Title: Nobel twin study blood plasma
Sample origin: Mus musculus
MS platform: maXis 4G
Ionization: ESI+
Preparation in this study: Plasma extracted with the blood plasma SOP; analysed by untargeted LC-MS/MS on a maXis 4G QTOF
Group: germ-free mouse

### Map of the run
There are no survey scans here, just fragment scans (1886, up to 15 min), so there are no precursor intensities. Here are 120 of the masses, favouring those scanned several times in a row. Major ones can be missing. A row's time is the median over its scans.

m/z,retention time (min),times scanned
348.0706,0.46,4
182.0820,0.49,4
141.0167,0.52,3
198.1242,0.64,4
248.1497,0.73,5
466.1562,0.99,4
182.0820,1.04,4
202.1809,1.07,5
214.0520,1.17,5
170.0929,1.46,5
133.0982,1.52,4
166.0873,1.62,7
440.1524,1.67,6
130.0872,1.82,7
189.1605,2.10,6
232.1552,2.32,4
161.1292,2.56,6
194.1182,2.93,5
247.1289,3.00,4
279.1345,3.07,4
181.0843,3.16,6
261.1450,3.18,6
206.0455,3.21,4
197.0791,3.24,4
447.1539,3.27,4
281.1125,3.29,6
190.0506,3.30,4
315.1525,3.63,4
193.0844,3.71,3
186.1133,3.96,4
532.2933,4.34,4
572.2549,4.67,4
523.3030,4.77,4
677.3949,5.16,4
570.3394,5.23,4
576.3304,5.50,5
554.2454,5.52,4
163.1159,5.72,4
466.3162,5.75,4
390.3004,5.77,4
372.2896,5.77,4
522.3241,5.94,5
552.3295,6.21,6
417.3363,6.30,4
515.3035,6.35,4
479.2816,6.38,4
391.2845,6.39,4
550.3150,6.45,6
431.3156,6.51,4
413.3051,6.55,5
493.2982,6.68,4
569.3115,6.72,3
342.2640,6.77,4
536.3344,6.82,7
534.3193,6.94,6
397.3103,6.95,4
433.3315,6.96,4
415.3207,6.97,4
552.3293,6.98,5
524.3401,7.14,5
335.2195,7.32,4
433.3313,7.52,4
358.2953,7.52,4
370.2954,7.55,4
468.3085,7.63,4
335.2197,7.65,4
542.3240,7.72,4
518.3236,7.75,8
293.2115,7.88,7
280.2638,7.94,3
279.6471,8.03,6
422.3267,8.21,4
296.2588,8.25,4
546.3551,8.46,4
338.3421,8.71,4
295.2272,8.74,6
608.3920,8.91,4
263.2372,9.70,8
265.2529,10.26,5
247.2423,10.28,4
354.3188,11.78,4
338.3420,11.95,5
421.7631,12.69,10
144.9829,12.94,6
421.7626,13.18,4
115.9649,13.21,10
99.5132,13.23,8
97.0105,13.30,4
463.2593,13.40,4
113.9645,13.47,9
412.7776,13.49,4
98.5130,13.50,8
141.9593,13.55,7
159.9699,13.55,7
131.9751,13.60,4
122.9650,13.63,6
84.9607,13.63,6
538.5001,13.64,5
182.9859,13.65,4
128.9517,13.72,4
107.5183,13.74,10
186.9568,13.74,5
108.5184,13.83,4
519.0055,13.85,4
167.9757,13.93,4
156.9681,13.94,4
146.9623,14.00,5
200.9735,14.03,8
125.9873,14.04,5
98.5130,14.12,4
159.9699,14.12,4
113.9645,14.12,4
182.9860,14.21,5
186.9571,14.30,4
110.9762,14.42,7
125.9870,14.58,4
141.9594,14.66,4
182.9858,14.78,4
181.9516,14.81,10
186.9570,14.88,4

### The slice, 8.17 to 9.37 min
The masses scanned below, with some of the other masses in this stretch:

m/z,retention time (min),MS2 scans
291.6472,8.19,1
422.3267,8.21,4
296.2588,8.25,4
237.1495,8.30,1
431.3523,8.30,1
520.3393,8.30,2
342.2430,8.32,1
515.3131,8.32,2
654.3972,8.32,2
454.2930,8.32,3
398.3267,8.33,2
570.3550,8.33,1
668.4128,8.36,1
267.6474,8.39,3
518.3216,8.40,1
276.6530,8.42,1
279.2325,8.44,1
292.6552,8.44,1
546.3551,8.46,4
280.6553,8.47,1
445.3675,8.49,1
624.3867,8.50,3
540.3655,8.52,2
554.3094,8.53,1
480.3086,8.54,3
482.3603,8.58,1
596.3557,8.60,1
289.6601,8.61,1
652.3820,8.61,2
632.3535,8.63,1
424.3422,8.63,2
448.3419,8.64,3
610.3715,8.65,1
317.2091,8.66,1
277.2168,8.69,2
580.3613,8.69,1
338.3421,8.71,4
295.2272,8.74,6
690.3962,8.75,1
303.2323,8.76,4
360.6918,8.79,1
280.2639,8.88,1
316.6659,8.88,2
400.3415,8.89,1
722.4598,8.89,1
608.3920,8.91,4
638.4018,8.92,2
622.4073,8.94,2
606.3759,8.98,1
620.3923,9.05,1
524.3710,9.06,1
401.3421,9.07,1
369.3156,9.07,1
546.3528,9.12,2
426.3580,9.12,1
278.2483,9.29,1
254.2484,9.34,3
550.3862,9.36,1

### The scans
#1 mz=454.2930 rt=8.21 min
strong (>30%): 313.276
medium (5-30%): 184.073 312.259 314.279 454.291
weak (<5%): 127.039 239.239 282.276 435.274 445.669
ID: Composition C21H45NO7P+; not identified further. Estimated probability 0.99. Likely class: Glycerophospholipids.
Annotated peaks: m/z 313.276 C19H37O3+; m/z 454.291 C21H45NO7P+ precursor

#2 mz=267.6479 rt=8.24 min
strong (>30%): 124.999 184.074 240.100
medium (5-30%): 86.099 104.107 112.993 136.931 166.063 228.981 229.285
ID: No formula scored well. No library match.

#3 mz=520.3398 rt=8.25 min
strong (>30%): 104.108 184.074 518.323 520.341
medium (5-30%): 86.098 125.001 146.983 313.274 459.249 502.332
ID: A weak lead: LPC 18:2, C26H50NO7P, [M+H]+. A better scan would help confirm this. Estimated probability 0.54.
Annotated peaks: m/z 104.108 C5H14NO+; m/z 125.001 C2H6O4P+; m/z 184.074 C5H15NO4P+; m/z 502.332 C26H49NO6P+; m/z 520.341 C26H51NO7P+ precursor

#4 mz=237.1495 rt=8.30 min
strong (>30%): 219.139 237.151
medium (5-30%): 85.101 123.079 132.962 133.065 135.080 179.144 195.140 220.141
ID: Best ion formula, uncertain: C14H21O3+. Estimated probability 0.73.
Annotated peaks: m/z 85.101 C6H13+; m/z 133.065 C9H9O+; m/z 179.144 C12H19O+; m/z 195.140 C12H19O2+; m/z 219.139 C14H19O2+; m/z 237.151 C14H21O3+ precursor

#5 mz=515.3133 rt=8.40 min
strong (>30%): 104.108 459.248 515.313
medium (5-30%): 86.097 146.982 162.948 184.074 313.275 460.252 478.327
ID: Fragments with one fitting formula: 104.108 C5H14NO+, 86.097 C5H12N+. No formula scored well. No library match.

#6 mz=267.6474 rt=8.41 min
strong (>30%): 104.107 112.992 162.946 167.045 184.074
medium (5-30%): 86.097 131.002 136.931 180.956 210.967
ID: No formula scored well. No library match.

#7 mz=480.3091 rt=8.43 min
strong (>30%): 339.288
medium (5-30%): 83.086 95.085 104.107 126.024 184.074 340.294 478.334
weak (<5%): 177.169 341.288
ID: Composition C23H47NO7P+; not identified further.

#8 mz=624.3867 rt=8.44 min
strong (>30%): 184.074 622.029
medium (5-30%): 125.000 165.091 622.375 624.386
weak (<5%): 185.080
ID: A weak lead: PC 22:1;O2, C30H58NO10P, [M+H]+. Estimated probability 0.68.
Annotated peaks: m/z 125.000 C2H6O4P+; m/z 165.091 C10H13O2+; m/z 184.074 C5H15NO4P+; m/z 624.386 C30H59NO10P+ precursor

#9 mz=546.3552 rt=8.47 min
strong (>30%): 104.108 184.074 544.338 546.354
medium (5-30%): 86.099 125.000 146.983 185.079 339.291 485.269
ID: Fragments with one fitting formula: 104.108 C5H14NO+. Formula candidates: C26H54NNaO7P+ 0.35. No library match.

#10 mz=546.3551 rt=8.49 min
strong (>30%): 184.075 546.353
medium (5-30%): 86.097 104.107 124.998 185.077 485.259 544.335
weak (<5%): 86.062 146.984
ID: Fragments with one fitting formula: 104.107 C5H14NO+, 86.097 C5H12N+. No formula scored well. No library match.

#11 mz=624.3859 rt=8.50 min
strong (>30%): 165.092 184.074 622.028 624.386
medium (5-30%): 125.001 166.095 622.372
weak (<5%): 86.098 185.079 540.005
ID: A weak lead: PC 22:1;O2, C30H58NO10P, [M+H]+. Estimated probability 0.67.
Annotated peaks: m/z 125.001 C2H6O4P+; m/z 165.092 C10H13O2+; m/z 184.074 C5H15NO4P+; m/z 624.386 C30H59NO10P+ precursor

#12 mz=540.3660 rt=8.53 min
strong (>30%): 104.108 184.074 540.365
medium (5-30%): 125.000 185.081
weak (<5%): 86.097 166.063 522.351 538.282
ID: Formula candidates: C26H55NO8P+ 0.70. Top candidate: [M+H]+ of C26H54NO8P. If C26H55NO8P+: assigned ions: 185.081 C9H13O4+, 184.074 C5H15NO4P+, 125.000 C2H6O4P+, 104.108 C5H14NO+, 86.097 C5H12N+. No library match.

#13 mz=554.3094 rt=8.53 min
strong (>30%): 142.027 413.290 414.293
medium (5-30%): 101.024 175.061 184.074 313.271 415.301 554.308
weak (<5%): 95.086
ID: Composition C25H49NO10P+; not identified further. Estimated probability 0.97. Likely class: Glycerophospholipids.
Annotated peaks: m/z 95.086 C7H11+; m/z 101.024 C4H5O3+; m/z 142.027 C2H9NO4P+; m/z 175.061 C7H11O5+; m/z 184.074 C5H15NO4P+; m/z 413.290 C23H41O6+; m/z 415.301 C23H44O4P+; m/z 554.308 C25H49NO10P+ precursor

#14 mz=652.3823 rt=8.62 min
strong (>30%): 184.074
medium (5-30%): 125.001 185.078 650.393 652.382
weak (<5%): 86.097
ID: Best ion formula, uncertain: C31H59NO11P+.
Annotated peaks: m/z 125.001 C2H6O4P+; m/z 184.074 C5H15NO4P+; m/z 652.382 C31H59NO11P+ precursor

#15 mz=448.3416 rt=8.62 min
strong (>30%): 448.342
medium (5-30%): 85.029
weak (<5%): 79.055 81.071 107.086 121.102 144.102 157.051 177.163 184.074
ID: [M+H]+ of CAR 20:4, C27H45NO4 (rule-based lipid annotation).
Annotated peaks: m/z 79.055 C6H7+; m/z 81.071 C6H9+; m/z 85.029 C4H5O2+; m/z 107.086 C8H11+; m/z 121.102 C9H13+; m/z 144.102 C7H14NO2+; m/z 157.051 C7H9O4+; m/z 448.342 C27H46NO4+ precursor

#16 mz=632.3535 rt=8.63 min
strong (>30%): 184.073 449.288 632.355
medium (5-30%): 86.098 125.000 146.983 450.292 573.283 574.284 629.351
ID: Composition C29H56NNaO10P+; not identified further. Estimated probability 0.99. Likely class: Glycerophospholipids.
Annotated peaks: m/z 86.098 C5H12N+; m/z 146.983 C2H5NaO4P+; m/z 449.288 C24H42NaO6+; m/z 573.283 C26H47NaO10P+; m/z 632.355 C29H56NNaO10P+ precursor

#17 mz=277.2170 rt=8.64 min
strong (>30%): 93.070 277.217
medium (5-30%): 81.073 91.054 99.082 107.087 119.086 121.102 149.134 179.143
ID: Composition C18H29O2+; not identified further.

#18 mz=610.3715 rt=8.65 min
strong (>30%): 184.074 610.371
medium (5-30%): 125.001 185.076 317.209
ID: A weak lead: PC 21:1;O2, C29H56NO10P, [M+H]+. Estimated probability 0.87.
Annotated peaks: m/z 125.001 C2H6O4P+; m/z 184.074 C5H15NO4P+; m/z 610.371 C29H57NO10P+ precursor

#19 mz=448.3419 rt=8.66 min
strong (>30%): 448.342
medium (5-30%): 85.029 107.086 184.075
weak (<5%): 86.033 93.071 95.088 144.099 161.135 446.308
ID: Fragments with one fitting formula: 107.086 C8H11+, 93.071 C7H9+, 85.029 C4H5O2+. No formula scored well. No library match.

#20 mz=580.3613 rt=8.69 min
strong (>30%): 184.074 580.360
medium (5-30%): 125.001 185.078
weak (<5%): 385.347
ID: A weak lead: PC 20:1;O, C28H54NO9P, [M+H]+. Estimated probability 0.57.
Annotated peaks: m/z 125.001 C2H6O4P+; m/z 184.074 C5H15NO4P+; m/z 580.360 C28H55NO9P+ precursor

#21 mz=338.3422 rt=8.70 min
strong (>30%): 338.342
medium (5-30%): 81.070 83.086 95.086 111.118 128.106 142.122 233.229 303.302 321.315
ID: Probably FA 22:1 amide, C22H43NO, as [M+H]+.

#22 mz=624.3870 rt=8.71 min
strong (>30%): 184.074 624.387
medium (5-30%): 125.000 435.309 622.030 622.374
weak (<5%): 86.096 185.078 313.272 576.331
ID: A weak lead: PC 22:1;O2, C30H58NO10P, [M+H]+. Estimated probability 0.68.
Annotated peaks: m/z 125.000 C2H6O4P+; m/z 184.074 C5H15NO4P+; m/z 624.387 C30H59NO10P+ precursor

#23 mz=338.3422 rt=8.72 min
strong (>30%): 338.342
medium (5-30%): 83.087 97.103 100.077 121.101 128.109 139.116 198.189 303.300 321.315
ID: Best ion formula, uncertain: C22H44NO+.

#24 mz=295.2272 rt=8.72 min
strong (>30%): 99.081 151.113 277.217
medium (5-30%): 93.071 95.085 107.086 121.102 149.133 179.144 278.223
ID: A weak lead: FA 18:3;O, C18H30O3, [M+H]+. Estimated probability 0.65.
Annotated peaks: m/z 93.071 C7H9+; m/z 99.081 C6H11O+; m/z 107.086 C8H11+; m/z 121.102 C9H13+; m/z 149.133 C11H17+; m/z 151.113 C10H15O+; m/z 179.144 C12H19O+; m/z 277.217 C18H29O2+

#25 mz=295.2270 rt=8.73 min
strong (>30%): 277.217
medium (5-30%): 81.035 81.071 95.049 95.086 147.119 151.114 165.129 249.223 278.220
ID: Composition C18H31O3+; not identified further. A better scan would help confirm this. Estimated probability 0.97.
Annotated peaks: m/z 95.049 C6H7O+; m/z 95.086 C7H11+; m/z 165.129 C11H17O+; m/z 249.223 C17H29O+; m/z 277.217 C18H29O2+

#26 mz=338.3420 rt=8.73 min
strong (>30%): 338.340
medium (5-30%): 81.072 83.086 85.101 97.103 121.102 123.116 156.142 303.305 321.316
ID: Mass differences fit H2O + NH3 to 303.305. Formula candidates: C22H44NO+ 0.80. Top candidate: [M+H]+ of C22H43NO. If C22H44NO+: assigned product ions: 321.316 C22H41O+, 303.305 C22H39+, 121.102 C9H13+, 97.103 C7H13+, 85.101 C6H13+, 83.086 C6H11+. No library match.

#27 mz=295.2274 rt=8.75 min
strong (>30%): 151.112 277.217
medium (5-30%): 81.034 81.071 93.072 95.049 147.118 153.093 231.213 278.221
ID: A weak lead: FA 18:3;O, C18H30O3, [M+H]+. A better scan would help confirm this. Estimated probability 0.52.
Annotated peaks: m/z 81.034 C5H5O+; m/z 81.071 C6H9+; m/z 95.049 C6H7O+; m/z 147.118 C11H15+; m/z 151.112 C10H15O+; m/z 231.213 C17H27+; m/z 277.217 C18H29O2+

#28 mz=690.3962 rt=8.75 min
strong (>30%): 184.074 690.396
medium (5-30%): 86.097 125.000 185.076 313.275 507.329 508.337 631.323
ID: Composition C32H62NNaO11P+; not identified further. Estimated probability 0.97. Likely class: Glycerophospholipids.
Annotated peaks: m/z 86.097 C5H12N+; m/z 313.275 C19H37O3+; m/z 507.329 C29H48O5P+; m/z 631.323 C29H53NaO11P+; m/z 690.396 C32H62NNaO11P+ precursor

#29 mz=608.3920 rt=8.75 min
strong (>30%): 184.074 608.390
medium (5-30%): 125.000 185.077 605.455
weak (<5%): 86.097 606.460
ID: A weak lead: PC 22:1;O, C30H58NO9P, [M+H]+. Estimated probability 0.76.
Annotated peaks: m/z 125.000 C2H6O4P+; m/z 184.074 C5H15NO4P+; m/z 608.390 C30H59NO9P+ precursor

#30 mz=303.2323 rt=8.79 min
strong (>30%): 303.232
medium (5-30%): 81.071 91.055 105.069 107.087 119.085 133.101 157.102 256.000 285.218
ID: Fragments with one fitting formula: 157.102 C12H13+, 107.087 C8H11+, 91.055 C7H7+, 81.071 C6H9+. No formula scored well. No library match.

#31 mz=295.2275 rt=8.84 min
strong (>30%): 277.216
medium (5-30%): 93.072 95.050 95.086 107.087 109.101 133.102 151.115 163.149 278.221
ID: A weak lead: FA 18:3;O, C18H30O3, [M+H]+. Estimated probability 0.67.
Annotated peaks: m/z 95.050 C6H7O+; m/z 95.086 C7H11+; m/z 107.087 C8H11+; m/z 133.102 C10H13+; m/z 163.149 C12H19+; m/z 277.216 C18H29O2+

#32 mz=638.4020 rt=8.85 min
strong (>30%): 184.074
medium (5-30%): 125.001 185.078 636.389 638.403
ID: A weak lead: PC 23:1;O2, C31H60NO10P, [M+H]+. Estimated probability 0.83.
Annotated peaks: m/z 125.001 C2H6O4P+; m/z 184.074 C5H15NO4P+; m/z 638.403 C31H61NO10P+ precursor

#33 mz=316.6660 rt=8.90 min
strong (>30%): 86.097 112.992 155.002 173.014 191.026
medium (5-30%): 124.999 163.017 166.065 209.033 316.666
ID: Fragments with one fitting formula: 86.097 C5H12N+. No formula scored well. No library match.

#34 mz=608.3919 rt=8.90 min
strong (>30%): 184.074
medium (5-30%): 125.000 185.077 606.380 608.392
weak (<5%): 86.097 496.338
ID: Likely formula C30H58NO9P ([M+H]+, ion C30H59NO9P+). Estimated probability 0.78. Likely class: Glycerophospholipids.
Annotated peaks: m/z 125.000 C2H6O4P+; m/z 184.074 C5H15NO4P+; m/z 608.392 C30H59NO9P+ precursor

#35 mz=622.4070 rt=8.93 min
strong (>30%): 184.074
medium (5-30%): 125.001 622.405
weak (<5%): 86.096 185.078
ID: Likely formula C31H61NO9P ([M]+, ion C31H61NO9P+). Estimated probability 0.94.
Annotated peaks: m/z 125.001 C2H6O4P+; m/z 184.074 C5H15NO4P+; m/z 622.405 C31H61NO9P+ precursor

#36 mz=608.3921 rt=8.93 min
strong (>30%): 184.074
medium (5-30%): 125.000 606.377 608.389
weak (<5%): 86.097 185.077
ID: Likely formula C30H58NO9P ([M+H]+, ion C30H59NO9P+). Estimated probability 0.78.
Annotated peaks: m/z 86.097 C5H12N+; m/z 125.000 C2H6O4P+; m/z 184.074 C5H15NO4P+; m/z 608.389 C30H59NO9P+ precursor

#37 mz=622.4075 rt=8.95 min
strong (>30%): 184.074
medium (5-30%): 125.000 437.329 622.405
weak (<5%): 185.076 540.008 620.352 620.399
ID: Likely formula C31H60NO9P ([M+H]+, ion C31H61NO9P+). Estimated probability 0.83. Likely class: Glycerophospholipids.
Annotated peaks: m/z 125.000 C2H6O4P+; m/z 184.074 C5H15NO4P+; m/z 437.329 C26H45O5+; m/z 622.405 C31H61NO9P+ precursor

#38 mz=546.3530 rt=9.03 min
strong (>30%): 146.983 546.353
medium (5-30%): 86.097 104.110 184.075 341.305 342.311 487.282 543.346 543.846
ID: A weak lead: LPC 18:0, C26H54NO7P, [M+Na]+. A better scan would help confirm this. Estimated probability 0.52.
Annotated peaks: m/z 86.097 C5H12N+; m/z 146.983 C2H5NaO4P+; m/z 487.282 C23H45NaO7P+; m/z 546.353 C26H54NNaO7P+ precursor

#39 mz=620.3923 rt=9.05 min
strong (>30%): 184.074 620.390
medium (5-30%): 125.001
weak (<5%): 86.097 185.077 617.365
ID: Composition C31H59NO9P+; not identified further. Estimated probability 0.99. Likely class: Glycerophospholipids.
Annotated peaks: m/z 86.097 C5H12N+; m/z 125.001 C2H6O4P+; m/z 184.074 C5H15NO4P+; m/z 620.390 C31H59NO9P+ precursor

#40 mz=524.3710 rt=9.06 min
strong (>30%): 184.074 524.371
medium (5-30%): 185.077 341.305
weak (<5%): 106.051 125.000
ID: Comes out with scan 38, and the two masses fit one molecule, C26H54NO7P, as [M+Na]+ there and [M+H]+ here. lysophosphatidylcholine; LPC 18:0; C26H54NO7P; [M+H]+.
Annotated peaks: m/z 106.051 C3H8NO3+; m/z 125.000 C2H6O4P+; m/z 184.074 C5H15NO4P+; m/z 341.305 C21H41O3+; m/z 524.371 C26H55NO7P+ precursor

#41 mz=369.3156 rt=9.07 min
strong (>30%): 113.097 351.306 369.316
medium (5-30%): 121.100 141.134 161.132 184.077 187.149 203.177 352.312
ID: Mass differences fit H2O to 351.306. Fragments with one fitting formula: 113.097 C7H13O+. No formula scored well. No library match.

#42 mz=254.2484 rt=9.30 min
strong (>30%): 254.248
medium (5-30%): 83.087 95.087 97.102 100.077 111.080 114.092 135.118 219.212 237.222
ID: Likely formula C16H31NO ([M+H]+, ion C16H32NO+). Estimated probability 0.86.
Annotated peaks: m/z 83.087 C6H11+; m/z 95.087 C7H11+; m/z 97.102 C7H13+; m/z 100.077 C5H10NO+; m/z 111.080 C7H11O+; m/z 114.092 C6H12NO+; m/z 135.118 C10H15+; m/z 219.212 C16H27+; m/z 237.222 C16H29O+; m/z 254.248 C16H32NO+ precursor

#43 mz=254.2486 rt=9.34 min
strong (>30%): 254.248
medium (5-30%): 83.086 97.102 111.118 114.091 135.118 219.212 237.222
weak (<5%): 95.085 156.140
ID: Likely formula C16H31NO ([M+H]+, ion C16H32NO+). Estimated probability 0.82.
Annotated peaks: m/z 83.086 C6H11+; m/z 95.085 C7H11+; m/z 97.102 C7H13+; m/z 111.118 C8H15+; m/z 114.091 C6H12NO+; m/z 135.118 C10H15+; m/z 156.140 C9H18NO+; m/z 219.212 C16H27+; m/z 237.222 C16H29O+; m/z 254.248 C16H32NO+ precursor

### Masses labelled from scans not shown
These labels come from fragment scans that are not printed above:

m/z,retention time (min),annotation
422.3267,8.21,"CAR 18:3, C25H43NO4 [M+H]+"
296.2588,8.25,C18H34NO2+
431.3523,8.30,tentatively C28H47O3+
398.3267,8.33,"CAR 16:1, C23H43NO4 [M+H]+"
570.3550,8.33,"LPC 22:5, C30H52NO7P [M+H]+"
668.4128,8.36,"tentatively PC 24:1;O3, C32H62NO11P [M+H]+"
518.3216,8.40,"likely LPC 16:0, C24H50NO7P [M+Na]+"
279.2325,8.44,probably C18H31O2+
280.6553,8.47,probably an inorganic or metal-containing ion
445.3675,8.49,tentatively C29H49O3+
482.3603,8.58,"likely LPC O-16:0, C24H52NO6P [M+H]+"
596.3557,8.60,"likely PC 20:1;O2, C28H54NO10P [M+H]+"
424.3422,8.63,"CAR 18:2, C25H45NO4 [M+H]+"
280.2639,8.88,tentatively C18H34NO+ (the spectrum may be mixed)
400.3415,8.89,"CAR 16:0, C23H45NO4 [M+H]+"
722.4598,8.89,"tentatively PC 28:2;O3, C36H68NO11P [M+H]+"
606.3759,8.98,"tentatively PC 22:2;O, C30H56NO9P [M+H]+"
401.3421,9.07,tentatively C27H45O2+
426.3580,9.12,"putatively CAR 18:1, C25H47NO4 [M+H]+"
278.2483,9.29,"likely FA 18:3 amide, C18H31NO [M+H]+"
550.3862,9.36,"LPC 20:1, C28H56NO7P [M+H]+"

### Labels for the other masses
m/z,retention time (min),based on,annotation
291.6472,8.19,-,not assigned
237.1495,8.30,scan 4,tentatively C14H21O3+
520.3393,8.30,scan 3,"tentatively LPC 18:2, C26H50NO7P [M+H]+"
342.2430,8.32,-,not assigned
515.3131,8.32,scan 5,not assigned
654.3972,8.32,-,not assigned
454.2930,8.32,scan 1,C21H45NO7P+
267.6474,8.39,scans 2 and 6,not assigned
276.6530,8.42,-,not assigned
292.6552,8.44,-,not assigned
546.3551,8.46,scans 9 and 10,not assigned
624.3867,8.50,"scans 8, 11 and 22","tentatively PC 22:1;O2, C30H58NO10P [M+H]+"
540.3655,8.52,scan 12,not assigned
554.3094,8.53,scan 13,C25H49NO10P+
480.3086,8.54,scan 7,probably C23H47NO7P+
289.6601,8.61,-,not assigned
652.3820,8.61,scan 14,tentatively C31H59NO11P+
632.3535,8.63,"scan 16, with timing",probably [M+Na]+ of the molecule that gives 610.3715 (tentatively PC 21:1;O2)
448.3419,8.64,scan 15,"CAR 20:4, C27H45NO4 [M+H]+"
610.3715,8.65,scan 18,"tentatively PC 21:1;O2, C29H56NO10P [M+H]+"
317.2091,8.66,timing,probably [M+Na]+ of the molecule that gives 295.2272 (tentatively FA 18:3;O)
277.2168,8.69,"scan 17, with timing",probably [M+H-H2O]+ of the molecule that gives 295.2272 (tentatively FA 18:3;O)
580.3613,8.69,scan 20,"tentatively PC 20:1;O, C28H54NO9P [M+H]+"
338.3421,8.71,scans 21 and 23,"likely FA 22:1 amide, C22H43NO [M+H]+, usually a lab contaminant"
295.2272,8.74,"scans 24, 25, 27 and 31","tentatively FA 18:3;O, C18H30O3 [M+H]+"
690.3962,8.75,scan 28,C32H62NNaO11P+
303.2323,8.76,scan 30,not assigned
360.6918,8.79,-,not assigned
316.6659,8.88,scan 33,not assigned
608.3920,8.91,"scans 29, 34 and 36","tentatively PC 22:1;O, C30H58NO9P [M+H]+"
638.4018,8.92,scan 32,"tentatively PC 23:1;O2, C31H60NO10P [M+H]+"
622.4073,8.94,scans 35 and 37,probably C31H61NO9P [M]+
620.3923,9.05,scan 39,C31H59NO9P+
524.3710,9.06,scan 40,"LPC 18:0, C26H54NO7P [M+H]+"
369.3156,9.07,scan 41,not assigned
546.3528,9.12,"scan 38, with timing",probably [M+Na]+ of the molecule that gives 524.3710 (LPC 18:0)
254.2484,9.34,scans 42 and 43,probably C16H31NO [M+H]+

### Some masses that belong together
- At 8.65 min, 2 masses probably come from one molecule, tentatively PC 21:1;O2 (C29H56NO10P): 610.3715 [M+H]+ and 632.3535 [M+Na]+.
- At 8.74 min, 3 masses probably come from one molecule, tentatively FA 18:3;O (C18H30O3): 295.2272 [M+H]+, 317.2091 [M+Na]+ and 277.2168 [M+H-H2O]+.
- At 9.06 min, 2 masses probably come from one molecule, LPC 18:0 (C26H54NO7P): 524.3710 [M+H]+ and 546.3528 [M+Na]+.